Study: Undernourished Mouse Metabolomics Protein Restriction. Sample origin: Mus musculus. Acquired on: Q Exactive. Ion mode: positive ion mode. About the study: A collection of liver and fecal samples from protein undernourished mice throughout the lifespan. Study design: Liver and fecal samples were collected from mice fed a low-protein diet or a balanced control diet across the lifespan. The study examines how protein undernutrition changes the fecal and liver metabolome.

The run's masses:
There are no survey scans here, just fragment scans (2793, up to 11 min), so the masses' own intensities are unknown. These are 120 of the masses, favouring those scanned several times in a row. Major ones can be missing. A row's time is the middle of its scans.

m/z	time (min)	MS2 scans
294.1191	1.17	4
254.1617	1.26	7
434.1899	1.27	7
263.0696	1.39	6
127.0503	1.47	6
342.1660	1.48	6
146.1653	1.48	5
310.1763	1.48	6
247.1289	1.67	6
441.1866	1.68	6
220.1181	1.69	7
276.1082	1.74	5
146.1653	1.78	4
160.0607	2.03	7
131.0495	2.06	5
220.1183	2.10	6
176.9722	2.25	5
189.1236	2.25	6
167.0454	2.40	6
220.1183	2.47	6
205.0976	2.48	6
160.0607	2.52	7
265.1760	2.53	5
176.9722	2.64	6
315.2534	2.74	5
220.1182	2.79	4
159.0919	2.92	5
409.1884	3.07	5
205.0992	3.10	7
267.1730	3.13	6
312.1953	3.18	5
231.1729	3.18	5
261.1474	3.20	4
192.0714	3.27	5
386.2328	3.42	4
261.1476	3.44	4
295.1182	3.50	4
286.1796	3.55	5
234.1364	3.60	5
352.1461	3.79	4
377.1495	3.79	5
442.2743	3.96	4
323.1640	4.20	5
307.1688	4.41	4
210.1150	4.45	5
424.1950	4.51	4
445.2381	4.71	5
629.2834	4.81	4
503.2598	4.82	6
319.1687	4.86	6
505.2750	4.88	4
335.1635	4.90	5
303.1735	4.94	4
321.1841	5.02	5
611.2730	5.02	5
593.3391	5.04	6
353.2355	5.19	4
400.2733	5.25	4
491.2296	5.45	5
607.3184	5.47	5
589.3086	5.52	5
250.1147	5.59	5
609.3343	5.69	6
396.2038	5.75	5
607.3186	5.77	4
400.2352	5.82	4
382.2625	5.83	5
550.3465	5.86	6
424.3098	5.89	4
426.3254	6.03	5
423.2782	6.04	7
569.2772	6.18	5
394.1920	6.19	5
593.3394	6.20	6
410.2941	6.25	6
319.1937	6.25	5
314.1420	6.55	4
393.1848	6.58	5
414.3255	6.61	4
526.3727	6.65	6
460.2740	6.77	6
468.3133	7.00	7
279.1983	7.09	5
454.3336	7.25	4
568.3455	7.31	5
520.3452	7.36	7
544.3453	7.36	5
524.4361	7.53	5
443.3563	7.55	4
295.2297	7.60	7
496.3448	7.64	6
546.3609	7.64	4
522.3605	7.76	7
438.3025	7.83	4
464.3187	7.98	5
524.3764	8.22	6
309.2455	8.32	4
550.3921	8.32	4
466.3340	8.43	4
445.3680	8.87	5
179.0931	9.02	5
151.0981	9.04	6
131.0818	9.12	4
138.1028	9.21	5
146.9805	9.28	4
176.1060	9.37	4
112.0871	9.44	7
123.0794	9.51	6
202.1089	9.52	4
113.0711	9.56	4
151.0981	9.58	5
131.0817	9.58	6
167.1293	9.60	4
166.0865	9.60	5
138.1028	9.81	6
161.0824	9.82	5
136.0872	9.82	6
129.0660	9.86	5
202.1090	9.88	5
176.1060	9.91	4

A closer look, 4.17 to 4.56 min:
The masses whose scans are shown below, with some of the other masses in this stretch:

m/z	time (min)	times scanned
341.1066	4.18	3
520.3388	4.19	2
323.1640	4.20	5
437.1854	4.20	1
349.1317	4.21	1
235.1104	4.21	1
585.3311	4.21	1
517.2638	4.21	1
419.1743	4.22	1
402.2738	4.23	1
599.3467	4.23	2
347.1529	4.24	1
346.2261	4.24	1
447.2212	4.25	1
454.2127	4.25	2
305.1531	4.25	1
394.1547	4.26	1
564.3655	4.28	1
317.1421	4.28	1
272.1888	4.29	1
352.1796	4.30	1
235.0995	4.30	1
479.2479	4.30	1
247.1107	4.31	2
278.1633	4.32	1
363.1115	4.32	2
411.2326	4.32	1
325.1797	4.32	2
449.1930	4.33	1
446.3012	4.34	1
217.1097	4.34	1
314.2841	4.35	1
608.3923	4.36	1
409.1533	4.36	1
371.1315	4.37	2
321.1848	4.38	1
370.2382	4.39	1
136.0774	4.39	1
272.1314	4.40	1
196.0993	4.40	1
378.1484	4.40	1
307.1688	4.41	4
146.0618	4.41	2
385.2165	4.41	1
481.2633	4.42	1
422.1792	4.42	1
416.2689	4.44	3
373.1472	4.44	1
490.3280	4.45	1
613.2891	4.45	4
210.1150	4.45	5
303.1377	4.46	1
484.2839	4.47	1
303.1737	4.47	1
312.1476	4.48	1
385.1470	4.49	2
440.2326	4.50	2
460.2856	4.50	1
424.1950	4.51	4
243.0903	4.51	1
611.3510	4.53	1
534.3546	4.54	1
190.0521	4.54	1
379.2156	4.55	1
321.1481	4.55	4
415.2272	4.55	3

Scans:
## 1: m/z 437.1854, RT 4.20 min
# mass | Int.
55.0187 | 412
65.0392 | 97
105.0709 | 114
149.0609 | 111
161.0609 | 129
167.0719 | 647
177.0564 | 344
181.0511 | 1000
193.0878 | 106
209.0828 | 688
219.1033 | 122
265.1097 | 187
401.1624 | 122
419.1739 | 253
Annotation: Ion C22H29O9+, likely [M+H]+ of C22H28O9; structure open. (p = 0.97).
Possible structures for C22H28O9 [M+H]+ (probability):
  14% COc1cc(CC(CO)C(CO)C(=O)c2cc(OC)c(O)c(OC)c2)cc(OC)c1O (in silico)
  6% COc1cc(C2OC(c3cc(OC)c(O)c(OC)c3)C(CO)C2CO)cc(OC)c1O
  80% other
Peak assignments:
  55.0187 C3H3O+
  65.0392 C5H5+
  105.0709 C8H9+
  149.0609 C9H9O2+
  161.0609 C10H9O2+
  167.0719 C9H11O3+
  177.0564 C10H9O3+
  181.0511 C9H9O4+
  193.0878 C11H13O3+
  209.0828 C11H13O4+
  219.1033 C13H15O3+
  265.1097 C14H17O5+ (C8H12O4 lost)
  401.1624 C22H25O7+ (2 H2O lost)
  419.1739 C22H27O8+ (H2O lost)

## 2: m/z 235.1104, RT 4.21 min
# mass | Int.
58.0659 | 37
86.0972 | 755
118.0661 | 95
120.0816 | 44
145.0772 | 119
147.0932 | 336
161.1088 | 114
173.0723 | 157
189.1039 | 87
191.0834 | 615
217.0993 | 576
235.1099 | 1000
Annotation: Ion formula C12H15N2O3+; adduct and structure open. A better scan would help confirm this. (p = 0.98).
Peak assignments:
  58.0659 C3H8N+ (C9H7NO3 lost)
  118.0661 C8H8N+ (C4H7NO3 lost)
  120.0816 C8H10N+ (C4H5NO3 lost)
  145.0772 C9H9N2+ (C3H6O3 lost)
  147.0932 C9H11N2+ (C3H4O3 lost)
  161.1088 C10H13N2+ (C2H2O3 lost)
  173.0723 C10H9N2O+ (C2H6O2 lost)
  189.1039 C11H13N2O+ (CH2O2 lost)
  191.0834 C10H11N2O2+ (C2H4O lost)
  217.0993 C12H13N2O2+ (H2O lost)
  235.1099 C12H15N2O3+ precursor

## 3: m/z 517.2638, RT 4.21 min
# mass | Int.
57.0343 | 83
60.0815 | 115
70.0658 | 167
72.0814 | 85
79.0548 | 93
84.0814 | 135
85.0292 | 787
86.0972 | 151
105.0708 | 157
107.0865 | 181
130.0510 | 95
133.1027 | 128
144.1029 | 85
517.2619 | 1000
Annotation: Small ions: 133.1027 C10H13+, 130.0510 C5H8NO3+, 107.0865 C8H11+, 105.0708 C8H9+, 86.0972 C5H12N+, 85.0292 C4H5O2+, 84.0814 C5H10N+, 79.0548 C6H7+, 72.0814 C4H10N+, 70.0658 C4H8N+, 60.0815 C3H10N+, 57.0343 C3H5O+.

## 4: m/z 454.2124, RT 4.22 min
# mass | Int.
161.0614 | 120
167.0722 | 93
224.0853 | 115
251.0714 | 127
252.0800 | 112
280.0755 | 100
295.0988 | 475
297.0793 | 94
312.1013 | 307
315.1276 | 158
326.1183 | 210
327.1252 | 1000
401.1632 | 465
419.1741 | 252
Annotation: Ion C22H32NO9+, likely [M+NH4]+ of C22H28O9; structure open. A better scan would help confirm this. (p = 0.90).
Peak assignments:
  161.0614 C10H9O2+
  167.0722 C9H11O3+
  327.1252 C19H19O5+
  401.1632 C22H25O7+ (2 H2O + NH3 lost)
  419.1741 C22H27O8+ (H2O + NH3 lost)

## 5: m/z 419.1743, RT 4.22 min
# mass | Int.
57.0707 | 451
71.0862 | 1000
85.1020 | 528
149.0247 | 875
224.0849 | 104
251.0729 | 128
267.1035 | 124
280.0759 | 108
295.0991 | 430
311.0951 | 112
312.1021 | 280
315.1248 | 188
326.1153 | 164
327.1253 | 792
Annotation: Appears at about the same time as scan 4, and together they fit one molecule, C22H28O9, as [M+NH4]+ there and [M+H-H2O]+ here. The ion is then C22H27O8+.
Peak assignments:
  57.0707 C4H9+
  71.0862 C5H11+
  85.1020 C6H13+
  149.0247 C8H5O3+
  267.1035 C17H15O3+ (C5H12O5 lost)
  315.1248 C18H19O5+ (C4H8O3 lost)
  327.1253 C19H19O5+ (C3H8O3 lost)

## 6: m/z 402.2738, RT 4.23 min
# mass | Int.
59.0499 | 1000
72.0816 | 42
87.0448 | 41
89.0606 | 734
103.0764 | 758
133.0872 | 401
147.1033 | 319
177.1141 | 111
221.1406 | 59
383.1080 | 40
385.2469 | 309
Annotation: Tentatively COCCOCCOCCOCCOCCOCCOCCOCCO (C17H36O9, [M+NH4]+). (p = 0.70). Likely class: Organooxygen compounds.
Possible structures for C17H36O9 [M+NH4]+ (probability):
  70% COCCOCCOCCOCCOCCOCCOCCOCCO
  30% other
Peak assignments:
  59.0499 C3H7O+
  87.0448 C4H7O2+
  89.0606 C4H9O2+
  103.0764 C5H11O2+
  133.0872 C6H13O3+
  147.1033 C7H15O3+
  177.1141 C8H17O4+
  221.1406 C10H21O5+
  385.2469 C17H37O9+ (NH3 lost)

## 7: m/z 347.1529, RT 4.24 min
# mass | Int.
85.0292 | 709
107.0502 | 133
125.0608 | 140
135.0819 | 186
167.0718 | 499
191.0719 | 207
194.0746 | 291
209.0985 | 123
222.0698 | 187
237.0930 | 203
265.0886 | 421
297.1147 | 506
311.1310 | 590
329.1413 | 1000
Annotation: Tentatively COC(=O)c1ccc(C2C(C(C)=O)C(=O)CC(C)(O)C2C(C)=O)cc1 (C19H22O6, [M+H]+). (p = 0.51).
Possible structures for C19H22O6 [M+H]+ (probability):
  51% COC(=O)c1ccc(C2C(C(C)=O)C(=O)CC(C)(O)C2C(C)=O)cc1
  49% other
Peak assignments:
  85.0292 C4H5O2+
  107.0502 C7H7O+
  125.0608 C7H9O2+
  135.0819 C9H11O+
  167.0718 C9H11O3+ (C10H12O3 lost)
  191.0719 C11H11O3+ (C8H12O3 lost)
  209.0985 C15H13O+ (C4H10O5 lost)
  237.0930 C16H13O2+
  265.0886 C17H13O3+
  297.1147 C18H17O4+
  311.1310 C19H19O4+ (2 H2O lost)
  329.1413 C19H21O5+ (H2O lost)

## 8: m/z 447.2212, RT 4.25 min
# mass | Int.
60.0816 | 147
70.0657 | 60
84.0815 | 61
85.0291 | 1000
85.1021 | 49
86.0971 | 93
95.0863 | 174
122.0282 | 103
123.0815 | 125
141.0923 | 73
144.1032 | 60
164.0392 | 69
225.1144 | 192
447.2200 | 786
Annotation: Small ions: 95.0863 C7H11+, 86.0971 C5H12N+, 85.0291 C4H5O2+, 84.0815 C5H10N+, 70.0657 C4H8N+, 60.0816 C3H10N+.

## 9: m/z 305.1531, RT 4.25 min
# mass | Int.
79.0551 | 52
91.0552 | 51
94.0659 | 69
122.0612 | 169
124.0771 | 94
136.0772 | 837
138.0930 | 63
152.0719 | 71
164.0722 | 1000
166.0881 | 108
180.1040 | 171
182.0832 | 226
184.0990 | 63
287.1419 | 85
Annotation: Ion formula C16H21N2O4+; adduct and structure open. (p = 1.00).
Peak assignments:
  79.0551 C6H7+
  91.0552 C7H7+
  94.0659 C6H8N+
  122.0612 C7H8NO+ (C9H13NO3 lost)
  124.0771 C7H10NO+ (C9H11NO3 lost)
  136.0772 C8H10NO+ (C8H11NO3 lost)
  138.0930 C8H12NO+ (C8H9NO3 lost)
  152.0719 C8H10NO2+ (C8H11NO2 lost)
  164.0722 C9H10NO2+ (C7H11NO2 lost)
  166.0881 C9H12NO2+ (C7H9NO2 lost)
  180.1040 C10H14NO2+ (C6H7NO2 lost)
  182.0832 C9H12NO3+ (C7H9NO lost)
  184.0990 C9H14NO3+ (C7H7NO lost)
  287.1419 C16H19N2O3+ (H2O lost)

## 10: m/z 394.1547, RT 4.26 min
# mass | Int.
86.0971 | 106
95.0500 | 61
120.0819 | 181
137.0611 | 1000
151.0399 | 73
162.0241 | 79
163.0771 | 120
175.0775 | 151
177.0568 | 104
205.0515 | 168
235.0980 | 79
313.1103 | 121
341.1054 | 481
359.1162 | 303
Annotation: Ion C19H24NO8+, likely [M+NH4]+ of C19H20O8; structure open. (p = 0.96).
Peak assignments:
  95.0500 C6H7O+
  137.0611 C8H9O2+
  151.0399 C8H7O3+
  163.0771 C10H11O2+
  175.0775 C11H11O2+
  177.0568 C10H9O3+
  205.0515 C11H9O4+ (C8H15NO4 lost)
  235.0980 C13H15O4+ (C6H9NO4 lost)
  313.1103 C18H17O5+
  341.1054 C19H17O6+ (2 H2O + NH3 lost)
  359.1162 C19H19O7+ (H2O + NH3 lost)

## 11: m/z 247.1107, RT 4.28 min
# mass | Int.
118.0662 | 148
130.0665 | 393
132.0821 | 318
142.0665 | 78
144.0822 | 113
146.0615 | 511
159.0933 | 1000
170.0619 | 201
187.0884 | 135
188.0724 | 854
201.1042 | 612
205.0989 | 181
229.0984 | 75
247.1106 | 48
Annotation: [M+H]+ of C13H14N2O3, probably N-Acetyltryptophan, CC(=O)NC(Cc1c[nH]c2ccccc12)C(=O)O. (p = 0.89). Likely class: Carboxylic acids and derivatives.
Possible structures for C13H14N2O3 [M+H]+ (probability):
  89% N-Acetyltryptophan, CC(=O)NC(Cc1c[nH]c2ccccc12)C(=O)O
  11% other
Peak assignments:
  118.0662 C8H8N+ (piece *c1c[nH]c2ccccc12)
  130.0665 C9H8N+ indolylmethyl (quinolinium)
  132.0821 C9H10N+ (piece *Cc1c[nH]c2ccccc12)
  142.0665 C10H8N+ (C3H7NO3 lost)
  144.0822 C10H10N+ (C3H5NO3 lost)
  146.0615 C9H8NO+ (C4H7NO2 lost)
  159.0933 C10H11N2+ tryptophan immonium
  170.0619 C11H8NO+ (C2H7NO2 lost)
  187.0884 C11H11N2O+ (C2H4O2 lost)
  188.0724 C11H10NO2+ (piece *C(Cc1c[nH]c2ccccc12)C(=O)O)
  201.1042 C12H13N2O+ (CH2O2 lost)
  205.0989 C11H13N2O2+ (C2H2O lost)
  229.0984 C13H13N2O2+ (H2O lost)
  247.1106 C13H15N2O3+ precursor

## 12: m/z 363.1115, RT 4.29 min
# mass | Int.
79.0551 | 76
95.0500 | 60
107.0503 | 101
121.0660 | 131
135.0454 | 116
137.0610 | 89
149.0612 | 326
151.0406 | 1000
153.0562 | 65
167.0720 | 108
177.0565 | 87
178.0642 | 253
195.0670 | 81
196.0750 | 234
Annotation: Ion C18H19O8+, likely [M+H]+ of C18H18O8; structure open. (p = 0.88).
Possible structures for C18H18O8 [M+H]+ (probability):
  18% COc1cc(C(=O)C(CO)Oc2ccc(C(=O)O)cc2OC)ccc1O (in silico)
  82% other
Peak assignments:
  79.0551 C6H7+
  95.0500 C6H7O+
  107.0503 C7H7O+
  121.0660 C8H9O+
  135.0454 C8H7O2+
  137.0610 C8H9O2+
  149.0612 C9H9O2+
  151.0406 C8H7O3+
  153.0562 C8H9O3+
  167.0720 C9H11O3+ (C9H8O5 lost)
  177.0565 C10H9O3+ (C8H10O5 lost)
  195.0670 C10H11O4+ (C8H8O4 lost)

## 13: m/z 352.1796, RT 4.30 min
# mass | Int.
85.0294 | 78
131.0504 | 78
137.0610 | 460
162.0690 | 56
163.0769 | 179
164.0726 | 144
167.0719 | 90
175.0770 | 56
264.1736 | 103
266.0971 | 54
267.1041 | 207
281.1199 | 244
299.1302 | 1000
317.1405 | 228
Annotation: Best ion formula, uncertain: C18H26NO6+. Another ion of the same compound would help confirm this. (p = 0.86).
Peak assignments:
  85.0294 C4H5O2+
  131.0504 C9H7O+
  137.0610 C8H9O2+
  163.0769 C10H11O2+ (C8H15NO4 lost)
  164.0726 C9H10NO2+ (C9H16O4 lost)
  167.0719 C9H11O3+ (C9H15NO3 lost)
  175.0770 C11H11O2+ (C7H15NO4 lost)
  267.1041 C17H15O3+
  281.1199 C18H17O3+
  299.1302 C18H19O4+ (2 H2O + NH3 lost)
  317.1405 C18H21O5+ (H2O + NH3 lost)

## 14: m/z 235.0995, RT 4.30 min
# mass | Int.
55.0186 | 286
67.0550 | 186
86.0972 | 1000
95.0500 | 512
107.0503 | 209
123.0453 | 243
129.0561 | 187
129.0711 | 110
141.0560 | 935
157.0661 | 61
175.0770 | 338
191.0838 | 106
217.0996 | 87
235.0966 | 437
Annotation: Mass differences fit C2H4O2 to 175.0770. Small ions: 129.0711 C10H9+, 67.0550 C5H7+, 55.0186 C3H3O+.

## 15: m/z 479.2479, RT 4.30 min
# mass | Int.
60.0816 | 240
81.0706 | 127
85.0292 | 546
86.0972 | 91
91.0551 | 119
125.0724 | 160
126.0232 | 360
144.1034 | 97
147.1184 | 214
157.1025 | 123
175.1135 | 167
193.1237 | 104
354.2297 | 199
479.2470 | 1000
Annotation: Small ions: 157.1025 C12H13+, 147.1184 C11H15+, 91.0551 C7H7+, 86.0972 C5H12N+, 85.0292 C4H5O2+, 81.0706 C6H9+, 60.0816 C3H10N+.

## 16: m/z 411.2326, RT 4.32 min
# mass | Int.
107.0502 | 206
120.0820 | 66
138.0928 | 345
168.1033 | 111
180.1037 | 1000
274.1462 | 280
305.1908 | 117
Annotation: Ion C24H31N2O4+, likely [M+H]+ of C24H30N2O4; structure open. (p = 0.89).
Peak assignments:
  107.0502 C7H7O+
  120.0820 C8H10N+
  138.0928 C8H12NO+
  168.1033 C9H14NO2+
  180.1037 C10H14NO2+
  274.1462 C16H20NO3+ (C8H11NO lost)

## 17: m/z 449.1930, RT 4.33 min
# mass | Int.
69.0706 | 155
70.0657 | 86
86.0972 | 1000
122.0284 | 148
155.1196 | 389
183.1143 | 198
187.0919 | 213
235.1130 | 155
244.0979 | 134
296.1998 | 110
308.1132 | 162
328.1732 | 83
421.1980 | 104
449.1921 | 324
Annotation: Mass differences fit CO to 421.1980. Small ions: 86.0972 C5H12N+, 70.0657 C4H8N+, 69.0706 C5H9+. Ranked ion formulas (unconfirmed): C26H29N2O3S+ 0.16.

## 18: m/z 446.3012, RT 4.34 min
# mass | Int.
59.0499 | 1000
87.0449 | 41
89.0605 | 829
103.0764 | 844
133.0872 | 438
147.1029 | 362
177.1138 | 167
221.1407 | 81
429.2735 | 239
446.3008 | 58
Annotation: [M+NH4]+ of C19H40O10, probably nonaethylene glycol monomethyl ether, COCCOCCOCCOCCOCCOCCOCCOCCOCCO. (p = 0.74).
Possible structures for C19H40O10 [M+NH4]+ (probability):
  74% nonaethylene glycol monomethyl ether, COCCOCCOCCOCCOCCOCCOCCOCCOCCO
  26% other
Peak assignments:
  59.0499 C3H7O+
  87.0449 C4H7O2+
  89.0605 C4H9O2+
  103.0764 C5H11O2+ (piece *CCOCCOC)
  133.0872 C6H13O3+
  147.1029 C7H15O3+ (piece *CCOCCOCCOC)
  177.1138 C8H17O4+
  221.1407 C10H21O5+
  429.2735 C19H41O10+ (NH3 lost)
  446.3008 C19H44NO10+ precursor

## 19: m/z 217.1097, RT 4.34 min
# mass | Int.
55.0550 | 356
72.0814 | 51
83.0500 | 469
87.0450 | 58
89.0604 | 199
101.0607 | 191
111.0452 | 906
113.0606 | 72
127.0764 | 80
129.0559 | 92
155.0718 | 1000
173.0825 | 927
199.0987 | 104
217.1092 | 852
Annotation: Tentatively Lactone G (AA-DEG), O=C1CCCCC(=O)OCCOCCO1 (C10H16O5, [M+H]+). A better scan would help confirm this. (p = 0.56).
Possible structures for C10H16O5 [M+H]+ (probability):
  56% Lactone G (AA-DEG), O=C1CCCCC(=O)OCCOCCO1
  44% other
Peak assignments:
  55.0550 C4H7+ (C6H10O5 lost)
  83.0500 C5H7O+ (C5H10O4 lost)
  87.0450 C4H7O2+ (C6H10O3 lost)
  89.0604 C4H9O2+ (C6H8O3 lost)
  101.0607 C5H9O2+ (C5H8O3 lost)
  111.0452 C6H7O2+ (C4H10O3 lost)
  113.0606 C6H9O2+ (C4H8O3 lost)
  127.0764 C7H11O2+ (C3H6O3 lost)
  129.0559 C6H9O3+ (C4H8O2 lost)
  155.0718 C8H11O3+ (C2H6O2 lost)
  173.0825 C8H13O4+ (C2H4O lost)
  199.0987 C10H15O4+ (H2O lost)
  217.1092 C10H17O5+ precursor

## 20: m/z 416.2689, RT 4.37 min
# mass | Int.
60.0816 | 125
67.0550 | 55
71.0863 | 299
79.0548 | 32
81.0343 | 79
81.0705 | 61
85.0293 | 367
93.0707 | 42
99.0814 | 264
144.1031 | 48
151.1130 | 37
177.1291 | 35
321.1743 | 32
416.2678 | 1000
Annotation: Tentatively the lipid CAR 14:2;O3 (C21H37NO7, [M+H]+). (p = 0.58).
Peak assignments:
  60.0816 C3H10N+
  67.0550 C5H7+
  71.0863 C5H11+
  79.0548 C6H7+
  81.0343 C5H5O+
  81.0705 C6H9+
  85.0293 C4H5O2+
  93.0707 C7H9+
  99.0814 C6H11O+
  144.1031 C7H14NO2+
  151.1130 C10H15O+
  177.1291 C12H17O+
  321.1743 C18H25O5+
  416.2678 C21H38NO7+ precursor

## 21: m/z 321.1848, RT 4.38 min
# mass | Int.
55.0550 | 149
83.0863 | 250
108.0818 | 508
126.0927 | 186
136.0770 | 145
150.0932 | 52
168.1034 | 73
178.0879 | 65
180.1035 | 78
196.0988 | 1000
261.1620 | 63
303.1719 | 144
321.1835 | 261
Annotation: Best ion formula, uncertain: C17H25N2O4+. (p = 0.81).
Peak assignments:
  55.0550 C4H7+
  83.0863 C6H11+
  108.0818 C7H10N+
  126.0927 C7H12NO+ (C10H13NO3 lost)
  136.0770 C8H10NO+ (C9H15NO3 lost)
  150.0932 C9H12NO+ (C8H13NO3 lost)
  168.1034 C9H14NO2+ (C8H11NO2 lost)
  178.0879 C10H12NO2+ (C7H13NO2 lost)
  180.1035 C10H14NO2+ (C7H11NO2 lost)
  196.0988 C10H14NO3+ (C7H11NO lost)
  261.1620 C15H21N2O2+ (C2H4O2 lost)
  303.1719 C17H23N2O3+ (H2O lost)
  321.1835 C17H25N2O4+ precursor

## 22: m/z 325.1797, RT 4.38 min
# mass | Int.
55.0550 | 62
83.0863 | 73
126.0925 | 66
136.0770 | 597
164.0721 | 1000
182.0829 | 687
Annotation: Best ion formula, uncertain: C16H25N2O5+. Another ion of the same compound would help confirm this. (p = 0.82).
Peak assignments:
  55.0550 C4H7+
  83.0863 C6H11+
  126.0925 C7H12NO+ (C9H13NO4 lost)
  136.0770 C8H10NO+ (C8H15NO4 lost)
  164.0721 C9H10NO2+ (C7H15NO3 lost)
  182.0829 C9H12NO3+ (C7H13NO2 lost)

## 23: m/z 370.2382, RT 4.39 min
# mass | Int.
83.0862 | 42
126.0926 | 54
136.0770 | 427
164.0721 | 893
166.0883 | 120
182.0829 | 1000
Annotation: Best ion formula, uncertain: C18H32N3O5+. (p = 0.50).
Peak assignments:
  83.0862 C6H11+
  126.0926 C7H12NO+
  136.0770 C8H10NO+
  164.0721 C9H10NO2+
  166.0883 C9H12NO2+
  182.0829 C9H12NO3+ (C9H20N2O2 lost)

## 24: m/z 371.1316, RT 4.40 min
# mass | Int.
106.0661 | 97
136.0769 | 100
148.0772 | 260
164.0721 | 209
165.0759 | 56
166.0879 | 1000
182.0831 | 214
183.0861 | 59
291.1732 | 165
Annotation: Best ion formula, uncertain: C16H23N2O6S+. Another ion of the same compound would help confirm this. (p = 0.65).
Peak assignments:
  106.0661 C7H8N+
  136.0769 C8H10NO+
  148.0772 C9H10NO+
  164.0721 C9H10NO2+
  166.0879 C9H12NO2+
  182.0831 C9H12NO3+ (C7H11NO3S lost)
  291.1732 C16H23N2O3+ (SO3 lost)

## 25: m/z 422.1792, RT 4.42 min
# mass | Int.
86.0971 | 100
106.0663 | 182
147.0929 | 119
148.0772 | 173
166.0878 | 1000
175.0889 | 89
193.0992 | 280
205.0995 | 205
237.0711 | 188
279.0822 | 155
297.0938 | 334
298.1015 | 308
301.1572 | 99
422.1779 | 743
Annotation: Small ions: 106.0663 C7H8N+, 86.0971 C5H12N+. Ranked ion formulas (unconfirmed): C20H28N3O5S+ 0.13.

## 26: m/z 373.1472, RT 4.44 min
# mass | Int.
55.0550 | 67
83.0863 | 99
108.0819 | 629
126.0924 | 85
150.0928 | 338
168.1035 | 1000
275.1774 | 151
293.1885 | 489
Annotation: Mass differences fit SO3 to 293.1885. Small ions: 108.0819 C7H10N+, 83.0863 C6H11+, 55.0550 C4H7+.

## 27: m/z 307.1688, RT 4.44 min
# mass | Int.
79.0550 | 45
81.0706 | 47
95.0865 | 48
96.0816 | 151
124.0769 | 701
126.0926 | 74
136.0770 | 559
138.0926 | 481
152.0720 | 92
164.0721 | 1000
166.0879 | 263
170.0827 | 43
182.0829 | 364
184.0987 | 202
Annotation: Best ion formula, uncertain: C16H23N2O4+. A better scan would help confirm this. (p = 0.70).
Peak assignments:
  79.0550 C6H7+
  81.0706 C6H9+
  95.0865 C7H11+
  96.0816 C6H10N+
  124.0769 C7H10NO+ (C9H13NO3 lost)
  126.0926 C7H12NO+ (C9H11NO3 lost)
  136.0770 C8H10NO+ (C8H13NO3 lost)
  138.0926 C8H12NO+ (C8H11NO3 lost)
  152.0720 C8H10NO2+ (C8H13NO2 lost)
  164.0721 C9H10NO2+ (C7H13NO2 lost)
  166.0879 C9H12NO2+ (C7H11NO2 lost)
  170.0827 C8H12NO3+ (C8H11NO lost)
  182.0829 C9H12NO3+ (C7H11NO lost)
  184.0987 C9H14NO3+ (C7H9NO lost)

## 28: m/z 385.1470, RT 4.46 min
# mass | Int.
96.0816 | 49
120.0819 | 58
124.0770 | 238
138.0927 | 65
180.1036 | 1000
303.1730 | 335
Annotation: Best ion formula, uncertain: C16H26NaO9+. Another ion of the same compound would help confirm this. Some main peaks are unassigned, so the spectrum may be mixed.

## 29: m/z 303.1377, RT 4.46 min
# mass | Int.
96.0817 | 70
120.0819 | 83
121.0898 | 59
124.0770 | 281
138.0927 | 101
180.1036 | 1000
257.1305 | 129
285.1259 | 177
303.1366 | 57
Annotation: Ion C16H19N2O4+, likely [M+H]+ of C16H18N2O4; structure open. (p = 0.88).
Peak assignments:
  96.0817 C6H10N+
  120.0819 C8H10N+ (C8H9NO4 lost)
  124.0770 C7H10NO+ (C9H9NO3 lost)
  138.0927 C8H12NO+ (C8H7NO3 lost)
  180.1036 C10H14NO2+ (C6H5NO2 lost)
  257.1305 C15H17N2O2+ (CH2O2 lost)
  285.1259 C16H17N2O3+ (H2O lost)
  303.1366 C16H19N2O4+ precursor

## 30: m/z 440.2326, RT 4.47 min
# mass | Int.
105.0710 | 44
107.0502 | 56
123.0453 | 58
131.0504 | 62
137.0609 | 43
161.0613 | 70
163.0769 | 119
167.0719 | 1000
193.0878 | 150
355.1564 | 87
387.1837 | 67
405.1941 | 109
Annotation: Tentatively 5,5'-Dimethoxysecoisolariciresinol, COc1cc(CC(CO)C(CO)Cc2cc(OC)c(O)c(OC)c2)cc(OC)c1O (C22H30O8, [M+NH4]+). (p = 0.53).
Possible structures for C22H30O8 [M+NH4]+ (probability):
  53% 5,5'-Dimethoxysecoisolariciresinol, COc1cc(CC(CO)C(CO)Cc2cc(OC)c(O)c(OC)c2)cc(OC)c1O
  47% other
Peak assignments:
  105.0710 C8H9+
  107.0502 C7H7O+
  123.0453 C7H7O2+
  131.0504 C9H7O+
  137.0609 C8H9O2+
  161.0613 C10H9O2+
  163.0769 C10H11O2+
  167.0719 C9H11O3+
  193.0878 C11H13O3+
  355.1564 C21H23O5+
  387.1837 C22H27O6+ (2 H2O + NH3 lost)
  405.1941 C22H29O7+ (H2O + NH3 lost)

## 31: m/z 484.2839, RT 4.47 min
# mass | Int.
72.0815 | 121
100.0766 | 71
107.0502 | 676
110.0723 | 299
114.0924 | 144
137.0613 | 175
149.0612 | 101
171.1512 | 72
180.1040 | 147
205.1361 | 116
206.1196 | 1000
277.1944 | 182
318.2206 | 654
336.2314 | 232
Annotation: Tentatively CC(=O)NCCCCN(CCCNC(=O)CCc1ccc(O)cc1)C(=O)CCc1ccc(O)cc1 (C27H37N3O5, [M+H]+). (p = 0.63).
Possible structures for C27H37N3O5 [M+H]+ (probability):
  63% CC(=O)NCCCCN(CCCNC(=O)CCc1ccc(O)cc1)C(=O)CCc1ccc(O)cc1
  37% other
Peak assignments:
  72.0815 C4H10N+
  100.0766 C5H10NO+
  107.0502 C7H7O+
  110.0723 C5H8N3+
  114.0924 C6H12NO+
  137.0613 C8H9O2+
  149.0612 C9H9O2+
  171.1512 C9H19N2O+
  180.1040 C10H14NO2+
  205.1361 C12H17N2O+
  206.1196 C12H16NO2+
  277.1944 C16H25N2O2+
  318.2206 C18H28N3O2+ (C9H10O3 lost)
  336.2314 C18H30N3O3+ (C9H8O2 lost)

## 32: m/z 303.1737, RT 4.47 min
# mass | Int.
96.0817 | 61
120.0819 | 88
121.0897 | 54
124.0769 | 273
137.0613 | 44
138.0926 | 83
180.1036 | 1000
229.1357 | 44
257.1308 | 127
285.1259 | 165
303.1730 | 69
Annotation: Best ion formula, uncertain: C17H23N2O3+. (p = 0.75).
Peak assignments:
  96.0817 C6H10N+
  120.0819 C8H10N+ (C9H13NO3 lost)
  124.0769 C7H10NO+ (C10H13NO2 lost)
  137.0613 C8H9O2+ (C9H14N2O lost)
  138.0926 C8H12NO+ (C9H11NO2 lost)
  180.1036 C10H14NO2+ (C7H9NO lost)
  229.1357 C14H17N2O+ (C3H6O2 lost)
  257.1308 C15H17N2O2+ (C2H6O lost)
  303.1730 C17H23N2O3+ precursor

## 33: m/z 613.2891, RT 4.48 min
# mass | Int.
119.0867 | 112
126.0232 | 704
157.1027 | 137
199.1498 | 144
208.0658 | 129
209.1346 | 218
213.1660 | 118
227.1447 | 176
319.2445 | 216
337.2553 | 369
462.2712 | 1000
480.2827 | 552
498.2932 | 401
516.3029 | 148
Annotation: [M+NH4]+ of C26H45NO10S2; a weak lead is 3-Sulfocholyltaurine, CC(CCC(=O)NCCS(=O)(=O)O)C1CCC2C3C(O)CC4CC(OS(=O)(=O)O)CCC4(C)C3CC(O)C12C or something close to it. (p = 0.52).
Possible structures for C26H45NO10S2 [M+NH4]+ (probability):
  26% 3-Sulfocholyltaurine, CC(CCC(=O)NCCS(=O)(=O)O)C1CCC2C3C(O)CC4CC(OS(=O)(=O)O)CCC4(C)C3CC(O)C12C
  16% CC(CCC(=O)NCCS(=O)(=O)O)C1CCC2C3C(OS(=O)(=O)O)CC4CC(O)CCC4(C)C3CC(O)C12C
  58% other
Peak assignments:
  119.0867 C9H11+
  126.0232 C2H8NO3S+
  157.1027 C12H13+
  199.1498 C15H19+
  208.0658 C7H14NO4S+
  213.1660 C16H21+
  227.1447 C16H19O+
  498.2932 C23H48NO6S2+ (C3HNO4 lost)
  516.3029 C26H46NO7S+ (H3NO3S lost)

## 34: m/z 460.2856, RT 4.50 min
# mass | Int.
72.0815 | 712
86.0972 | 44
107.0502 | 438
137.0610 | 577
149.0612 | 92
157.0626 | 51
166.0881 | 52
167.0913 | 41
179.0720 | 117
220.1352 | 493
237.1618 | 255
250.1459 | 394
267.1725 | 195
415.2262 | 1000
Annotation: Mass differences fit C2H7N to 415.2262. Small ions: 72.0815 C4H10N+.

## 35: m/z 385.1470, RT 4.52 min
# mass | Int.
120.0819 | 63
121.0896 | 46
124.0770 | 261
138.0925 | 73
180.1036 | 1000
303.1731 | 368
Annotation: Small ions: 120.0819 C8H10N+. Ranked ion formulas (unconfirmed): C17H25N2O6S+ 0.09.

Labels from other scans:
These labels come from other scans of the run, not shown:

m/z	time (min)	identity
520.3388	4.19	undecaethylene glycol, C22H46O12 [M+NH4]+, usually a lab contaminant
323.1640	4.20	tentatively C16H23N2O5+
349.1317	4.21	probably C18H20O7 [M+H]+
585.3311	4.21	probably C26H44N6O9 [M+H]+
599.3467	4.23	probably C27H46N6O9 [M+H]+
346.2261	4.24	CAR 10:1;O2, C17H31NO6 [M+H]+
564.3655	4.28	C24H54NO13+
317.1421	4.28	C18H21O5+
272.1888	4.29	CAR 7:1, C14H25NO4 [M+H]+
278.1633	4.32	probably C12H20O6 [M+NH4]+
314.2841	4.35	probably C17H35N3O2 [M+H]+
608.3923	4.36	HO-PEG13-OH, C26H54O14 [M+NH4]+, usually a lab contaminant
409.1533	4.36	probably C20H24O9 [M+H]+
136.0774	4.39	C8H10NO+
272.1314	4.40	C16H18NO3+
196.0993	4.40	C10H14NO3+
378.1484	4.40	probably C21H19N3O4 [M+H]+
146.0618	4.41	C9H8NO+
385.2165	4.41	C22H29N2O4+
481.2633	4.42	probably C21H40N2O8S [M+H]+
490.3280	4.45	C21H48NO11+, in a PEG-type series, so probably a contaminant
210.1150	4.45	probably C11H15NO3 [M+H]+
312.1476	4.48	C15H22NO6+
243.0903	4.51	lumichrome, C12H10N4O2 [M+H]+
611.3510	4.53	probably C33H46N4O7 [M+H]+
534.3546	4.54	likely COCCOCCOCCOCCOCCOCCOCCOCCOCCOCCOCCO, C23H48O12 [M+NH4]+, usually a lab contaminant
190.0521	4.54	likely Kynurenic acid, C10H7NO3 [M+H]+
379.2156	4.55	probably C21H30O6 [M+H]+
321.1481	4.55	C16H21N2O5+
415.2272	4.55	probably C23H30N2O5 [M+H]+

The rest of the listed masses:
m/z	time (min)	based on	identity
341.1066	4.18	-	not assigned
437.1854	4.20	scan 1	probably C22H28O9 [M+H]+
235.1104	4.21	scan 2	probably C12H15N2O3+
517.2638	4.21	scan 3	not assigned
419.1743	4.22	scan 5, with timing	probably [M+H-H2O]+ of the molecule that gives 454.2127 (C22H28O9)
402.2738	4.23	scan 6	tentatively COCCOCCOCCOCCOCCOCCOCCOCCO, C17H36O9 [M+NH4]+, usually a lab contaminant
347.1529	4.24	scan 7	tentatively COC(=O)c1ccc(C2C(C(C)=O)C(=O)CC(C)(O)C2C(C)=O)cc1, C19H22O6 [M+H]+
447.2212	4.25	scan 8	not assigned
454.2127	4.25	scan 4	probably C22H28O9 [M+NH4]+
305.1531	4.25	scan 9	C16H21N2O4+
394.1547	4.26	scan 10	probably C19H20O8 [M+NH4]+
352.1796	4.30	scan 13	tentatively C18H26NO6+
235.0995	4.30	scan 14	not assigned
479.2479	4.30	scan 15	not assigned
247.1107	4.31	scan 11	likely N-Acetyltryptophan, C13H14N2O3 [M+H]+
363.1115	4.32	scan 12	probably C18H18O8 [M+H]+
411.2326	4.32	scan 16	probably C24H30N2O4 [M+H]+
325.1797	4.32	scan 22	tentatively C16H25N2O5+
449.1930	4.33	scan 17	not assigned
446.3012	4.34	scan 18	likely nonaethylene glycol monomethyl ether, C19H40O10 [M+NH4]+, usually a lab contaminant
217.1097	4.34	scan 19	tentatively Lactone G (AA-DEG), C10H16O5 [M+H]+, usually a lab contaminant
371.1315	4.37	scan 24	tentatively C16H23N2O6S+
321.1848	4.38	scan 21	tentatively C17H25N2O4+
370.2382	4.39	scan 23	tentatively C18H32N3O5+
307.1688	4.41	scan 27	tentatively C16H23N2O4+
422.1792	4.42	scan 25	not assigned
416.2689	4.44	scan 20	tentatively CAR 14:2;O3, C21H37NO7 [M+H]+
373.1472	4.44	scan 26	not assigned
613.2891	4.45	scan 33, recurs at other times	tentatively 3-Sulfocholyltaurine or an isomer, C26H45NO10S2 [M+NH4]+ (perhaps background, or a peak's tail)
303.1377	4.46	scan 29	probably C16H18N2O4 [M+H]+
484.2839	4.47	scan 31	tentatively CC(=O)NCCCCN(CCCNC(=O)CCc1ccc(O)cc1)C(=O)CCc1ccc(O)cc1, C27H37N3O5 [M+H]+
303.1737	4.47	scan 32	tentatively C17H23N2O3+
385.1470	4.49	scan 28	tentatively C16H26NaO9+ (the spectrum may be mixed)
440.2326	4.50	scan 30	tentatively 5,5'-Dimethoxysecoisolariciresinol, C22H30O8 [M+NH4]+
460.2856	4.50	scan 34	not assigned
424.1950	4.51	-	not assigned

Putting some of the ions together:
- At 4.25 min, 2 masses probably come from one molecule, C22H28O9: 454.2127 [M+NH4]+ and 419.1743 [M+H-H2O]+.